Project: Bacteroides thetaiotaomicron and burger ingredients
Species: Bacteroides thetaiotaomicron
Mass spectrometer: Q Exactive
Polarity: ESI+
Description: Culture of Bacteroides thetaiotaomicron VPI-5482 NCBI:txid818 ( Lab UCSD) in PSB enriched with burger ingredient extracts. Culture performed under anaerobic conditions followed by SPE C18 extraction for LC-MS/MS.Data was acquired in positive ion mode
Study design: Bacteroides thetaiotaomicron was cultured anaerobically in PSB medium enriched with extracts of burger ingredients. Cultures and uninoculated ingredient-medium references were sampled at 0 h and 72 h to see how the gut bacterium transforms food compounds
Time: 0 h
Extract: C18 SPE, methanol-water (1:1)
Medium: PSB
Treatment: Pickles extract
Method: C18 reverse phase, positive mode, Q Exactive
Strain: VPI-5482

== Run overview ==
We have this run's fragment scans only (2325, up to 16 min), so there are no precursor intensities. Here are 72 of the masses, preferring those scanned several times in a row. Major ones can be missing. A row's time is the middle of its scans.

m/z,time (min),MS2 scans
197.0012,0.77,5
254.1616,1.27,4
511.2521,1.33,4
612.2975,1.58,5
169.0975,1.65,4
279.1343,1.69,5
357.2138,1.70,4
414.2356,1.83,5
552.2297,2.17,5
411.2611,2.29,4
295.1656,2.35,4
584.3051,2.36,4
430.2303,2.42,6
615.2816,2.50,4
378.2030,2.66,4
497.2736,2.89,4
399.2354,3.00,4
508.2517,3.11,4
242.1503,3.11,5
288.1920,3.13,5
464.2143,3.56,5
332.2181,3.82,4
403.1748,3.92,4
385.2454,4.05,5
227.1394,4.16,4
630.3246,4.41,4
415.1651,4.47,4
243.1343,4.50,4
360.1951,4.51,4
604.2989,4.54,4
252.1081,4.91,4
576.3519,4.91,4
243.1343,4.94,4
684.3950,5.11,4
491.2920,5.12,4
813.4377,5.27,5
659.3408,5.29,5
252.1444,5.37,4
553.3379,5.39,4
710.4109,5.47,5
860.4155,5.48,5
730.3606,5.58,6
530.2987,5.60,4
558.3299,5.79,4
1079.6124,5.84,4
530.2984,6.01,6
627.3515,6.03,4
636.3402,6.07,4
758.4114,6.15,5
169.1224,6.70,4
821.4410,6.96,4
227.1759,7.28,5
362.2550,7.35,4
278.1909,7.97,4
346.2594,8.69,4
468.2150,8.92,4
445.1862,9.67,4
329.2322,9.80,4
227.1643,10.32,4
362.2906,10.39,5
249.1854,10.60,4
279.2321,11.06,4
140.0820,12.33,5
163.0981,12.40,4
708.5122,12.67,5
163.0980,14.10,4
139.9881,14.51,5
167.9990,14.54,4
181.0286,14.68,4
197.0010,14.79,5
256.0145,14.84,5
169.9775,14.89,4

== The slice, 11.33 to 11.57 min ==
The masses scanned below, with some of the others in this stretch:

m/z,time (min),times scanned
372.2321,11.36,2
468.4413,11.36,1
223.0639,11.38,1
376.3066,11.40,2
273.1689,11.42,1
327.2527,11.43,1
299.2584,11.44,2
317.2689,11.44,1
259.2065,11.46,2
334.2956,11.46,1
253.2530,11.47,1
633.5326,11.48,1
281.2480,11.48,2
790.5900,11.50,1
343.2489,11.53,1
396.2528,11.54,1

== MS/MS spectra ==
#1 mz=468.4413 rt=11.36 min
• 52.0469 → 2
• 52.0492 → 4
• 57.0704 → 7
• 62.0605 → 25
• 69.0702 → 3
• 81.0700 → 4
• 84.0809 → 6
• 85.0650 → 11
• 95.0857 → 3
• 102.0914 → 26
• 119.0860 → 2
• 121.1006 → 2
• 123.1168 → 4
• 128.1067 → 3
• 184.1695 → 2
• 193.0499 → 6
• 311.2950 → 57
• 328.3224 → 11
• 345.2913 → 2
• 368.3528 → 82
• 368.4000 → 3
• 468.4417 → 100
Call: Likely CCCCCCCCCCCCCCCCCC(=O)OCCN1C(C)(C)CC(O)CC1(C)C or a close isomer (C29H57NO3, [M+H]+). Class: Fatty Acyls.
Annotated peaks:
- m/z 57.0704 C4H9+
- m/z 62.0605 C2H8NO+
- m/z 81.0700 C6H9+
- m/z 84.0809 C5H10N+
- m/z 85.0650 C5H9O+
- m/z 102.0914 C5H12NO+
- m/z 123.1168 C9H15+
- m/z 311.2950 C20H39O2+
- m/z 328.3224 C20H42NO2+
- m/z 368.3528 C23H46NO2+
- m/z 468.4417 C29H58NO3+ precursor

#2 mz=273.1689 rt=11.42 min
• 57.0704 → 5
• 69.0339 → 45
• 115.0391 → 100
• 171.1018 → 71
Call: Tentatively dibutyl oxolane-2,5-dicarboxylate, CCCCOC(=O)C1CCC(C(=O)OCCCC)O1 (C14H24O5, [M+H]+).
Structure candidates for C14H24O5 [M+H]+, most likely first:
- 0.55 dibutyl oxolane-2,5-dicarboxylate, CCCCOC(=O)C1CCC(C(=O)OCCCC)O1
- 0.06 bis(2-methylpropyl) oxolane-2,5-dicarboxylate, CC(C)COC(=O)C1CCC(C(=O)OCC(C)C)O1
- 0.39 other
Annotated peaks:
- m/z 57.0704 C4H9+
- m/z 69.0339 C4H5O+
- m/z 115.0391 C5H7O3+
- m/z 171.1018 C9H15O3+

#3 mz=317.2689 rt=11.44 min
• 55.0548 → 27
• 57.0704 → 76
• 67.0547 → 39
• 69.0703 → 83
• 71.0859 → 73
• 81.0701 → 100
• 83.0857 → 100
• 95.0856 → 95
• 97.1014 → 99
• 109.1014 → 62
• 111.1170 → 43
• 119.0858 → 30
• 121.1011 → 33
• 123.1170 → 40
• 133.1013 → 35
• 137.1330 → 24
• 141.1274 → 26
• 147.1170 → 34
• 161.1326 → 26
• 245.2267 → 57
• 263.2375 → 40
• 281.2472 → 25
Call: [M+H]+ of C18H36O4. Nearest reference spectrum 9,10-Dihydroxystearic acid, CCCCCCCCC(O)C(O)CCCCCCCC(=O)O; the fit is partial, so an isomer is as likely. Chain, branch and double-bond positions are not determined. Compound class: Lipids and lipid-like molecules / Fatty Acyls.
Annotated peaks:
- m/z 55.0548 C4H7+
- m/z 57.0704 C4H9+
- m/z 67.0547 C5H7+
- m/z 69.0703 C5H9+
- m/z 71.0859 C5H11+
- m/z 81.0701 C6H9+
- m/z 83.0857 C6H11+
- m/z 95.0856 C7H11+
- m/z 97.1014 C7H13+
- m/z 109.1014 C8H13+
- m/z 263.2375 C18H31O+

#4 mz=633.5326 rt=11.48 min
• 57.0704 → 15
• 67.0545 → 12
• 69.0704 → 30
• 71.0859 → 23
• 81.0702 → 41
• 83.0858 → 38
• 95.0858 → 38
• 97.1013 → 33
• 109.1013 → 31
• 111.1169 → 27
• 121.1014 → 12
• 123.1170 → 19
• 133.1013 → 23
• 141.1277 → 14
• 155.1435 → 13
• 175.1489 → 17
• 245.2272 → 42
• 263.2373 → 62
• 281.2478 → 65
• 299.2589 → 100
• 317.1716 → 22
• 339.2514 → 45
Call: Comes out with scan 3, and the two masses fit one molecule, C18H36O4, as [M+H]+ there and [2M+H]+ here. That would make the ion C36H73O8+.
Annotated peaks:
- m/z 57.0704 C4H9+
- m/z 67.0545 C5H7+
- m/z 69.0704 C5H9+
- m/z 71.0859 C5H11+
- m/z 81.0702 C6H9+
- m/z 83.0858 C6H11+
- m/z 95.0858 C7H11+
- m/z 97.1013 C7H13+
- m/z 109.1013 C8H13+
- m/z 111.1169 C8H15+
- m/z 121.1014 C9H13+
- m/z 123.1170 C9H15+
- m/z 133.1013 C10H13+
- m/z 141.1277 C9H17O+
- m/z 155.1435 C10H19O+
- m/z 175.1489 C13H19+
- m/z 245.2272 C18H29+
- m/z 263.2373 C18H31O+
- m/z 281.2478 C18H33O2+
- m/z 299.2589 C18H35O3+

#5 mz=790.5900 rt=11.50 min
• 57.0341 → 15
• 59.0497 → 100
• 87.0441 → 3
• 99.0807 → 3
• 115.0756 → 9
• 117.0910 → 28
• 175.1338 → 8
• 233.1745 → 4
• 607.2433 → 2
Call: [M+NH4]+ of C39H80O14, probably CC(O)COC(C)COC(C)COC(C)COC(C)COC(C)COC(C)COC(C)COC(C)COC(C)COC(C)COC(C)COC(C)CO. Class: Organooxygen compounds.
Structure candidates for C39H80O14 [M+NH4]+, most likely first:
- 0.77 CC(O)COC(C)COC(C)COC(C)COC(C)COC(C)COC(C)COC(C)COC(C)COC(C)COC(C)COC(C)COC(C)CO
- 0.23 other
Annotated peaks:
- m/z 57.0341 C3H5O+
- m/z 59.0497 C3H7O+
- m/z 115.0756 C6H11O2+
- m/z 117.0910 C6H13O2+
- m/z 175.1338 C9H19O3+

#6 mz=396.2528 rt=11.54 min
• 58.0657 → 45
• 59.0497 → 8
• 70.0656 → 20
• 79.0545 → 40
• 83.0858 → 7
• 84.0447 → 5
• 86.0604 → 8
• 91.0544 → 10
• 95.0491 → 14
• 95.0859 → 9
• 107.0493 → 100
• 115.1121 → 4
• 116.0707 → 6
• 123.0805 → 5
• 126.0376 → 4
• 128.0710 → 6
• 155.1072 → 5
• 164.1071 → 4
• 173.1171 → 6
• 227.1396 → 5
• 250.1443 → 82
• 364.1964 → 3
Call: Formula candidates: C25H34NO3+ 0.38. Fragments with one fitting formula: 173.1171 C9H17O3+, 128.0710 C6H10NO2+, 116.0707 C5H10NO2+, 107.0493 C7H7O+, 95.0859 C7H11+, 95.0491 C6H7O+, 91.0544 C7H7+, 86.0604 C4H8NO+, 83.0858 C6H11+, 79.0545 C6H7+, 70.0656 C4H8N+, 59.0497 C3H7O+, 58.0657 C3H8N+. Often a marker: 70.0656 (proline immonium); isomers are possible.

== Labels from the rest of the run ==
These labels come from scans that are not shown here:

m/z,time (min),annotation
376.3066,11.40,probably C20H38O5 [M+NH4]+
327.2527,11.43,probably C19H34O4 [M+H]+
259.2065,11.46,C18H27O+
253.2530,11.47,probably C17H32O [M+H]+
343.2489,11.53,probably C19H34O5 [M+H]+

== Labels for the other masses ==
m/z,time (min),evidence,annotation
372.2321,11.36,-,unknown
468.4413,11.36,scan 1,"likely CCCCCCCCCCCCCCCCCC(=O)OCCN1C(C)(C)CC(O)CC1(C)C or an isomer, C29H57NO3 [M+H]+, usually a lab contaminant"
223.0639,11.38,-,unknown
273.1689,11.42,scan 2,"tentatively dibutyl oxolane-2,5-dicarboxylate, C14H24O5 [M+H]+"
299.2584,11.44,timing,"probably [M+H-H2O]+ of the molecule that gives 317.2689 (tentatively 9,10-Dihydroxystearic acid or an isomer)"
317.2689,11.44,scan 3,"tentatively 9,10-Dihydroxystearic acid or an isomer, C18H36O4 [M+H]+"
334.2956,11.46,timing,"probably [M+NH4]+ of the molecule that gives 317.2689 (tentatively 9,10-Dihydroxystearic acid or an isomer)"
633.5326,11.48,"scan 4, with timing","probably [2M+H]+ of the molecule that gives 317.2689 (tentatively 9,10-Dihydroxystearic acid or an isomer)"
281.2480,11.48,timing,"probably [M+H-2H2O]+ of the molecule that gives 317.2689 (tentatively 9,10-Dihydroxystearic acid or an isomer)"
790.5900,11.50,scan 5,"likely CC(O)COC(C)COC(C)COC(C)COC(C)COC(C)COC(C)COC(C)COC(C)COC(C)COC(C)COC(C)COC(C)CO, C39H80O14 [M+NH4]+, usually a lab contaminant"
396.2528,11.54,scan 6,unknown

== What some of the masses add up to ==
- At 11.44 min, 5 masses probably come from one molecule, tentatively 9,10-Dihydroxystearic acid or an isomer (C18H36O4): 317.2689 [M+H]+, 334.2956 [M+NH4]+, 299.2584 [M+H-H2O]+, 281.2480 [M+H-2H2O]+ and 633.5326 [2M+H]+.